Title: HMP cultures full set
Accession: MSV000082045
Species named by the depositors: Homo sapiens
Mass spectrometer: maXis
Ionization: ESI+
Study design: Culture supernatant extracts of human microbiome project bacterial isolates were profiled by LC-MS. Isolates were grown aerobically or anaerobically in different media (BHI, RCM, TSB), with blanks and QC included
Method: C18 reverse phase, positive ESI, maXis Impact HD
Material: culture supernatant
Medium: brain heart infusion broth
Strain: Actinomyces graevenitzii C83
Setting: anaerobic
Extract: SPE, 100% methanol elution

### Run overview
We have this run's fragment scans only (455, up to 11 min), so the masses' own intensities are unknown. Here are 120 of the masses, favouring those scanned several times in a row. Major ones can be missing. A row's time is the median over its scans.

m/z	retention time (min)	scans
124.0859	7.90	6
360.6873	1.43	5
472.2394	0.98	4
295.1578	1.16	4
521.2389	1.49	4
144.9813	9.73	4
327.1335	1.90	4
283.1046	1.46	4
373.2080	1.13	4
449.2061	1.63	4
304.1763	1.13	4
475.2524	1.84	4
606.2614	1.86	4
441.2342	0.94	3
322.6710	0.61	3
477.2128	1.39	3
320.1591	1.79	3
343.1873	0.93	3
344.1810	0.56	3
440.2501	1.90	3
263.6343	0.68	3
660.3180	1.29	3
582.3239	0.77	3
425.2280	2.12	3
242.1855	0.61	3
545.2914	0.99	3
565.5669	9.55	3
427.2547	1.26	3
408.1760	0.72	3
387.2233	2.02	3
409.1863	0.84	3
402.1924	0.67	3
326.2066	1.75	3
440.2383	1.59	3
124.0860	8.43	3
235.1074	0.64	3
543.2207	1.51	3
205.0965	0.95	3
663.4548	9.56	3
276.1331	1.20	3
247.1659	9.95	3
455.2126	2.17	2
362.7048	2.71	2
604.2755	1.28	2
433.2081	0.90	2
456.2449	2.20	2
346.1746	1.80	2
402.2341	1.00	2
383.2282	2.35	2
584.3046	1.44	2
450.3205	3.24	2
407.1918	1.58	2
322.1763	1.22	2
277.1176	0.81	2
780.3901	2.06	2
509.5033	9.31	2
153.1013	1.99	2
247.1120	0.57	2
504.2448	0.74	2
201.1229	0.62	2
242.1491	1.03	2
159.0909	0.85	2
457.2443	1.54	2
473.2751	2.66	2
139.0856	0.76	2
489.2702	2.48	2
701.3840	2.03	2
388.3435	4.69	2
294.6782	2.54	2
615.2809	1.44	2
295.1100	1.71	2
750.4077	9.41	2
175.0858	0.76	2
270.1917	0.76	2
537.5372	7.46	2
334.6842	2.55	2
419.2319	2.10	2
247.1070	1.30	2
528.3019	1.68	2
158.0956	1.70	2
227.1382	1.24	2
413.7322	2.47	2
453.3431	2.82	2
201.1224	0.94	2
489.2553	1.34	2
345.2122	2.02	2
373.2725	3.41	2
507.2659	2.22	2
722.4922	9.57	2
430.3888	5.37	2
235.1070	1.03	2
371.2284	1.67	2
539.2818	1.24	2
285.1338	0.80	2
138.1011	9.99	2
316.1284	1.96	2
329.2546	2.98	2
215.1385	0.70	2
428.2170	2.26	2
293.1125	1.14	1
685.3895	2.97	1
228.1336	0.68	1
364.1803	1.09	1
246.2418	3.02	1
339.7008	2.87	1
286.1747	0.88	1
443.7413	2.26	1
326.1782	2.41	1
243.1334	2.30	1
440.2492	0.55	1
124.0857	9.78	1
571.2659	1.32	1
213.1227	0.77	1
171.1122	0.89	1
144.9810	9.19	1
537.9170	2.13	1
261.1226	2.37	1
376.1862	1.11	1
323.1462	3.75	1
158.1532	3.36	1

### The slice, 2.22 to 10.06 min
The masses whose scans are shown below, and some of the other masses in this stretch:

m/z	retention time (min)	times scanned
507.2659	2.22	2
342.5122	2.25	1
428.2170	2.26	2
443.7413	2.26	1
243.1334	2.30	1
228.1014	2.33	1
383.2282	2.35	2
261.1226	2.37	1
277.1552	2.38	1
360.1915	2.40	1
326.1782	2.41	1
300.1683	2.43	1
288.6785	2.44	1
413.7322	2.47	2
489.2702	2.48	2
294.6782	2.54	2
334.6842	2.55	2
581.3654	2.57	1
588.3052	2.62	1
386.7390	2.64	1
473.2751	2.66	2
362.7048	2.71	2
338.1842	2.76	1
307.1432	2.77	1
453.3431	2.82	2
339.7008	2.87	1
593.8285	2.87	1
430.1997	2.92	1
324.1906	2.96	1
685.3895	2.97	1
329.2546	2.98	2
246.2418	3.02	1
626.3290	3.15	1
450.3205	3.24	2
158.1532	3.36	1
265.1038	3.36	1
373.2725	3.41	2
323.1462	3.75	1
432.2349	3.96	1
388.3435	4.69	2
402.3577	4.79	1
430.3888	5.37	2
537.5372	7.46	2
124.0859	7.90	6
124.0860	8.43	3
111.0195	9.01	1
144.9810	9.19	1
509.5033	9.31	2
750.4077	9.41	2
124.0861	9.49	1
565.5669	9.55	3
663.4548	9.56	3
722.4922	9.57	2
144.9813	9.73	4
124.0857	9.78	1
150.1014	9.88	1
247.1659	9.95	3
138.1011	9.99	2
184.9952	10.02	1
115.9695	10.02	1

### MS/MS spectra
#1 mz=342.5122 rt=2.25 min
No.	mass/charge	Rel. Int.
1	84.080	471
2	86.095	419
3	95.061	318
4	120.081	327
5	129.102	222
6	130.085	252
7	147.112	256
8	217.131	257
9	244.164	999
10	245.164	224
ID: By mass alone: 129.102 C6H13N2O+, 120.081 C8H10N+, 95.061 C5H7N2+, 86.095 C5H12N+, 84.080 C5H10N+. Formula: undetermined. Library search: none.

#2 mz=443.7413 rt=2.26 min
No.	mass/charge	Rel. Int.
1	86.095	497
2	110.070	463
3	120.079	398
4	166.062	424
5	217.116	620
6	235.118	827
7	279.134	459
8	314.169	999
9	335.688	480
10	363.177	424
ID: By mass alone: 86.095 C5H12N+. Formula: undetermined. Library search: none.

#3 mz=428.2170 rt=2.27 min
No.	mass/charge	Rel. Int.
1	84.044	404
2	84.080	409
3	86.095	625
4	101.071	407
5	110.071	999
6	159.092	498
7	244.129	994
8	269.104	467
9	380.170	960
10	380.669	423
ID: By mass alone: 101.071 C4H9N2O+, 86.095 C5H12N+, 84.080 C5H10N+, 84.044 C4H6NO+. Formula: undetermined. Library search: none.

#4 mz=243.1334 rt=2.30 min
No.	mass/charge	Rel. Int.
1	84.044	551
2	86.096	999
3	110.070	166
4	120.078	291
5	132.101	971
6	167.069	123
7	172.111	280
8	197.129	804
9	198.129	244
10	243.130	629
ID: Tentative formulas, best first: C11H19N2O4+, score 0.89. If right, neutral C11H18N2O4, [M+H]+. Under C11H19N2O4+: fragment formulas: 197.129 C10H17N2O2+, 167.069 C9H11O3+, 132.101 C6H14NO2+, 86.096 C5H12N+, 84.044 C4H6NO+. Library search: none.

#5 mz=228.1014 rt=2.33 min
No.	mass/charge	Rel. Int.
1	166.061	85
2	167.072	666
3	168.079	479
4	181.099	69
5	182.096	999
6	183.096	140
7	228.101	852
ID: Tentative composition C14H14NO2+. This spectrum alone may not be enough to confirm it. Estimated probability 0.55.
Assigned peaks:
  m/z 228.101 C14H14NO2+ (precursor)
  m/z 182.096 C13H12N+ (loss of CH2O2)
  m/z 167.072 C12H9N+•
Candidates for C14H13NO2 [M+H]+, with the chance of each:
  2-(3,4-dihydro-2H-carbazol-2-yl)acetic acid, O=C(O)CC1C=C2N=c3ccccc3=C2CC1: 10%
  something else: 90%

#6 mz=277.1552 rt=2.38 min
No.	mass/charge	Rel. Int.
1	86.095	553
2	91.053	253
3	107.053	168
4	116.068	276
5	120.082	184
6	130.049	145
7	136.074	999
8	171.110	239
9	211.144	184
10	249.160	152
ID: C15H21N2O3+; most likely C15H20N2O3 as [M+H]+. No structure assigned. Estimated probability 0.81.
Assigned peaks:
  m/z 249.160 C14H21N2O2+ (loss of CO)
  m/z 211.144 C11H19N2O2+ (loss of C4H2O)
  m/z 136.074 C8H10NO+ (loss of C7H11NO2)
  m/z 130.049 C5H8NO3+ (loss of C10H13N)
  m/z 86.095 C5H12N+ (loss of C10H9NO3)
Candidates, with the chance of each:
  Cyclo(Tyr-Leu), CC(C)CC1NC(=O)C(Cc2ccc(O)cc2)NC1=O as [M+H]+: 15%
  CCC(C)C1NC(=O)C(Cc2ccc(O)cc2)NC1=O as [M+H]+: 8%
  H-Leu-Tyr-OH, CC(C)CC(N)C(=O)NC(Cc1ccc(O)cc1)C(=O)O as [M+H-H2O]+: 6%
  H-Tyr-Leu-OH, CC(C)CC(NC(=O)C(N)Cc1ccc(O)cc1)C(=O)O as [M+H-H2O]+: 5%
  something else: 66%

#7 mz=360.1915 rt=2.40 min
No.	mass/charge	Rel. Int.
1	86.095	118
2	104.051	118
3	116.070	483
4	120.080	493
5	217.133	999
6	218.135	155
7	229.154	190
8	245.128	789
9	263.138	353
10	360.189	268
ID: Likely Pro-Phe-Pro, O=C(NC(Cc1ccccc1)C(=O)N1CCCC1C(=O)O)C1CCCN1 or a close isomer (C19H25N3O4, [M+H]+). Estimated probability 0.72.
Assigned peaks:
  m/z 360.189 C19H26N3O4+ (precursor)
  m/z 263.138 C14H19N2O3+ (loss of C5H7NO)
  m/z 245.128 C14H17N2O2+ (loss of C5H9NO2)
  m/z 229.154 C11H21N2O3+ (loss of C8H5NO)
  m/z 217.133 C13H17N2O+ (loss of C6H9NO3)
  m/z 120.080 C8H10N+
  m/z 116.070 C5H10NO2+
  m/z 86.095 C5H12N+

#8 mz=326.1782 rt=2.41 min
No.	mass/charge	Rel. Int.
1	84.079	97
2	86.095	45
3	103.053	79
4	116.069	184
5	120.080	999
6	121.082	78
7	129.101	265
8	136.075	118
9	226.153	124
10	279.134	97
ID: Likely the lipid FA 11:4 amide of phenylalanine (C20H23NO3, [M+H]+). Estimated probability 0.74.
Assigned peaks:
  m/z 136.075 C8H10NO+ (loss of C12H14O2)
  m/z 120.080 C8H10N+
  m/z 116.069 C5H10NO2+
  m/z 103.053 C8H7+
  m/z 86.095 C5H12N+

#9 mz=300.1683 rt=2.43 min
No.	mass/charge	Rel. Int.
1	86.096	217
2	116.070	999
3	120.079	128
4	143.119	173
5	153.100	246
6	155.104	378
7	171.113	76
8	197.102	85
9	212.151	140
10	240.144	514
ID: By mass alone: 143.119 C7H15N2O+, 116.070 C5H10NO2+, 86.096 C5H12N+. Formula: undetermined. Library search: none.

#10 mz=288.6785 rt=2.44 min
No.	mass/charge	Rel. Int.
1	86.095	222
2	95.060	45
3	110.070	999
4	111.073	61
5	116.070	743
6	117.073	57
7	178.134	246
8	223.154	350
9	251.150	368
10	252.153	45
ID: By mass alone: 86.095 C5H12N+. Formula: undetermined. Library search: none.

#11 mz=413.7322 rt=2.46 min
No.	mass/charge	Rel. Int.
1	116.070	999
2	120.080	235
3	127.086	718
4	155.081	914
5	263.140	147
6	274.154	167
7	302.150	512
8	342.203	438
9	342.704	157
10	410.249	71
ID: By mass alone: 120.080 C8H10N+, 116.070 C5H10NO2+. Formula: undetermined. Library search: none.

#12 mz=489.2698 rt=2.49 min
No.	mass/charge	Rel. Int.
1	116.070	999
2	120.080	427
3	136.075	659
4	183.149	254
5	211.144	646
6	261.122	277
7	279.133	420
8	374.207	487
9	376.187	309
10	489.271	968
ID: Tentatively CC(C)CC(N)C(=O)N1CCCC1C(=O)NC(Cc1ccc(O)cc1)C(=O)N1CCCC1C(=O)O or a related isomer (C25H36N4O6, [M+H]+). Estimated probability 0.52.
Assigned peaks:
  m/z 489.271 C25H37N4O6+ (precursor)
  m/z 374.207 C20H28N3O4+ (loss of C5H9NO2)
  m/z 279.133 C14H19N2O4+
  m/z 261.122 C14H17N2O3+
  m/z 211.144 C11H19N2O2+
  m/z 183.149 C10H19N2O+
  m/z 136.075 C8H10NO+
  m/z 120.080 C8H10N+
  m/z 116.070 C5H10NO2+
Candidates for C25H36N4O6 [M+H]+, with the chance of each:
  CC(C)CC(N)C(=O)N1CCCC1C(=O)NC(Cc1ccc(O)cc1)C(=O)N1CCCC1C(=O)O: 21%
  CCC(C)C(N)C(=O)N1CCCC1C(=O)NC(Cc1ccc(O)cc1)C(=O)N1CCCC1C(=O)O (in silico): 4%
  something else: 75%

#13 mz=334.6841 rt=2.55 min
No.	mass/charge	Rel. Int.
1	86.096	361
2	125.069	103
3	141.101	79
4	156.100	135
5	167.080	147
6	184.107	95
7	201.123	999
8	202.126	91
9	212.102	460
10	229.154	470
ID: By mass alone: 86.096 C5H12N+. Formula: undetermined. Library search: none.

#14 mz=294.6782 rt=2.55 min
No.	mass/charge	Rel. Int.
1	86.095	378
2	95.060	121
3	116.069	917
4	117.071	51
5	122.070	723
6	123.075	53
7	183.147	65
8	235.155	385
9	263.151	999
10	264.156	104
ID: By mass alone: 86.095 C5H12N+. Formula: undetermined. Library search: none.

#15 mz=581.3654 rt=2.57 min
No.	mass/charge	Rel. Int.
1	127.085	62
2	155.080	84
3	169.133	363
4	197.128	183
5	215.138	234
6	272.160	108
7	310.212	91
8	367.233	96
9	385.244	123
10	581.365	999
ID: Tentatively CC(C)CC(NC(=O)C(NC(=O)C1CCCN1)C(C)C)C(=O)NCC(=O)N1CCCC1C(=O)NC(C(=O)O)C(C)C or a related isomer (C28H48N6O7, [M+H]+). Estimated probability 0.51.
Assigned peaks:
  m/z 581.365 C28H49N6O7+ (precursor)
  m/z 385.244 C18H33N4O5+ (loss of C10H16N2O2)
  m/z 367.233 C18H31N4O4+
  m/z 310.212 C16H28N3O3+
  m/z 272.160 C12H22N3O4+
  m/z 215.138 C10H19N2O3+
  m/z 197.128 C10H17N2O2+
  m/z 169.133 C9H17N2O+
  m/z 155.080 C7H11N2O2+
  m/z 127.085 C6H11N2O+
Candidates for C28H48N6O7 [M+H]+, with the chance of each:
  CC(C)CC(NC(=O)C(NC(=O)C1CCCN1)C(C)C)C(=O)NCC(=O)N1CCCC1C(=O)NC(C(=O)O)C(C)C: 20%
  something else: 80%

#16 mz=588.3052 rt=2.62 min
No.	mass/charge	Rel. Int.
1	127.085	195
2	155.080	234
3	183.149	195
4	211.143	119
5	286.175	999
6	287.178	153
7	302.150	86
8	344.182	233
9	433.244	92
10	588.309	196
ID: Tentative composition C29H42N5O8+. This scan alone may not settle the call. Estimated probability 0.67.
Assigned peaks:
  m/z 302.150 C16H20N3O3+
  m/z 286.175 C13H24N3O4+
  m/z 211.143 C11H19N2O2+
  m/z 183.149 C10H19N2O+
  m/z 155.080 C7H11N2O2+
  m/z 127.085 C6H11N2O+

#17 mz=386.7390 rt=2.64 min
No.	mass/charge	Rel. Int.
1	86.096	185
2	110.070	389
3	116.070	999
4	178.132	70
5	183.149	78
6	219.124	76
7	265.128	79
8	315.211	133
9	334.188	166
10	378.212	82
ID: By mass alone: 116.070 C5H10NO2+, 86.096 C5H12N+. Formula: undetermined. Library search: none.

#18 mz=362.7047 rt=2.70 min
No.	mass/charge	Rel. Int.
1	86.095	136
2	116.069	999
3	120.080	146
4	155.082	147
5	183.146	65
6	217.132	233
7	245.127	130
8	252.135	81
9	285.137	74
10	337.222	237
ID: By mass alone: 120.080 C8H10N+, 116.069 C5H10NO2+, 86.095 C5H12N+. Formula: undetermined. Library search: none.

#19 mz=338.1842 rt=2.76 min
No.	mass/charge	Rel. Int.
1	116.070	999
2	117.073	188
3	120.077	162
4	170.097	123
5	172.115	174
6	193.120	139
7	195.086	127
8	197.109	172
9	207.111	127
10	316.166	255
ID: By mass alone: 170.097 C12H12N+, 116.070 C5H10NO2+. Formula: undetermined. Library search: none.

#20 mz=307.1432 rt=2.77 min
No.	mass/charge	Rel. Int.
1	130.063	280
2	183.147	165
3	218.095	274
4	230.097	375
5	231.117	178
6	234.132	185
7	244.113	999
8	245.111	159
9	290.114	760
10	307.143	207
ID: Tentative composition C19H19N2O2+. Estimated probability 0.63.
Assigned peaks:
  m/z 307.143 C19H19N2O2+ (precursor)
  m/z 244.113 C18H14N+ (loss of CH5NO2)
  m/z 231.117 C18H15+ (loss of CH4N2O2)
  m/z 230.097 C17H12N+ (loss of C2H7NO2)
  m/z 218.095 C16H12N+ (loss of C3H7NO2)

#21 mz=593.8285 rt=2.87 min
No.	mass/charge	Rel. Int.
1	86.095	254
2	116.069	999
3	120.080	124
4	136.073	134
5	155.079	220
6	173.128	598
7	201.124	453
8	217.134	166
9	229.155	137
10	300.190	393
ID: By mass alone: 116.069 C5H10NO2+, 86.095 C5H12N+. Formula: undetermined. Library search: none.

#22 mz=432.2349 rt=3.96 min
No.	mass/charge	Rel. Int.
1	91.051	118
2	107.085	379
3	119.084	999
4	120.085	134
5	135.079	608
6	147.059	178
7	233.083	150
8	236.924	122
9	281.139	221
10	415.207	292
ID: Composition C24H34NO6+; not identified further. This scan alone may not settle the call. Estimated probability 0.92.
Assigned peaks:
  m/z 415.207 C24H31O6+ (loss of NH3)
  m/z 281.139 C15H21O5+ (loss of C9H13NO)
  m/z 233.083 C16H11NO+•
  m/z 135.079 C9H11O+
  m/z 119.084 C9H11+
  m/z 107.085 C8H11+

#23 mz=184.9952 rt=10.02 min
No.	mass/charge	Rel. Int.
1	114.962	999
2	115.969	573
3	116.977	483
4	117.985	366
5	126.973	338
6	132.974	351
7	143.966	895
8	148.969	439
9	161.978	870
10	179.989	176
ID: Reads as inorganic or metal-containing ion. Estimated probability 0.80.

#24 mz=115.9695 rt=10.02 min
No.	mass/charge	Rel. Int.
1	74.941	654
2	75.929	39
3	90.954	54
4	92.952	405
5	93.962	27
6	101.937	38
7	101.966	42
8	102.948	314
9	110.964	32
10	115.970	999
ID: Reads as inorganic or metal-containing ion. Estimated probability 0.80.

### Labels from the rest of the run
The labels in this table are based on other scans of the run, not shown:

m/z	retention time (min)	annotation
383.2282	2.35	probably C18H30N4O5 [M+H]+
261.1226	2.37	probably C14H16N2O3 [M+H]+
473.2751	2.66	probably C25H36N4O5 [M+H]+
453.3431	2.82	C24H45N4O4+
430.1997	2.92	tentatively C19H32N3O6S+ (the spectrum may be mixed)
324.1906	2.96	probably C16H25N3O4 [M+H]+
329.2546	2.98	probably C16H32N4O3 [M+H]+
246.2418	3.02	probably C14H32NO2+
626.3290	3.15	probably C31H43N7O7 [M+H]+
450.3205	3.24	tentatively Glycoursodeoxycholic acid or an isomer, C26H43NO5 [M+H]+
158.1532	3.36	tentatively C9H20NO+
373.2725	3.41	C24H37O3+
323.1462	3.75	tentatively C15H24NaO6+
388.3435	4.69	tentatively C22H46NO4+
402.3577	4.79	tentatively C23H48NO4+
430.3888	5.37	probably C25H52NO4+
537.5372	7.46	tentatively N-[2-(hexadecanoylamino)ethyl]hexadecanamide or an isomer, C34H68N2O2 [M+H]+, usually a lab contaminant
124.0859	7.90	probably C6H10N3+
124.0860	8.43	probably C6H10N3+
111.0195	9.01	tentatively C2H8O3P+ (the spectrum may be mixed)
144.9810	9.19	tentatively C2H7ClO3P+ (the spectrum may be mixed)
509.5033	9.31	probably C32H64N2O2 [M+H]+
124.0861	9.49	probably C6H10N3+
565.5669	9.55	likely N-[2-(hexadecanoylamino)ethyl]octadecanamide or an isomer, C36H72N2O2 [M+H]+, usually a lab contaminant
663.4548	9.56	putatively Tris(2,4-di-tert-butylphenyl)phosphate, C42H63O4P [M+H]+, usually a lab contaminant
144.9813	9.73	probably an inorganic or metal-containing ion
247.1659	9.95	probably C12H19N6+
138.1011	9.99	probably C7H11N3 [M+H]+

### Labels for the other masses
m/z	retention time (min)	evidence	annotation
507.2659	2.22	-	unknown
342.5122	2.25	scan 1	unknown
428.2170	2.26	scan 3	unknown
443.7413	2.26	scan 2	unknown
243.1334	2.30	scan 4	unknown
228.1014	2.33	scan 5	tentatively C14H14NO2+
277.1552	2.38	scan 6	probably C15H20N2O3 [M+H]+
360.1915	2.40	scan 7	likely Pro-Phe-Pro or an isomer, C19H25N3O4 [M+H]+
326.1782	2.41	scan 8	likely FA 11:4 amide of phenylalanine, C20H23NO3 [M+H]+
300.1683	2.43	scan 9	unknown
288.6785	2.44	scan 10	unknown
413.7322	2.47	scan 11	unknown
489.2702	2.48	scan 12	tentatively CC(C)CC(N)C(=O)N1CCCC1C(=O)NC(Cc1ccc(O)cc1)C(=O)N1CCCC1C(=O)O or an isomer, C25H36N4O6 [M+H]+
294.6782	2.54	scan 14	unknown
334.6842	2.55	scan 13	unknown
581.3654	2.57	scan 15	tentatively CC(C)CC(NC(=O)C(NC(=O)C1CCCN1)C(C)C)C(=O)NCC(=O)N1CCCC1C(=O)NC(C(=O)O)C(C)C or an isomer, C28H48N6O7 [M+H]+
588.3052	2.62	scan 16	tentatively C29H42N5O8+
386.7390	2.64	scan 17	unknown
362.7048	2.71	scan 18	unknown
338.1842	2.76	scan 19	unknown
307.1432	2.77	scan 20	tentatively C19H19N2O2+
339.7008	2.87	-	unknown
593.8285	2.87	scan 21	unknown
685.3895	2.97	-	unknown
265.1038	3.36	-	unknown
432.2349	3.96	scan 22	probably C24H34NO6+
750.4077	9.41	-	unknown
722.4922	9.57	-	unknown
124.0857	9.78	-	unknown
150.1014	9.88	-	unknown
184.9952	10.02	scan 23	probably an inorganic or metal-containing ion
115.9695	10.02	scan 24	probably an inorganic or metal-containing ion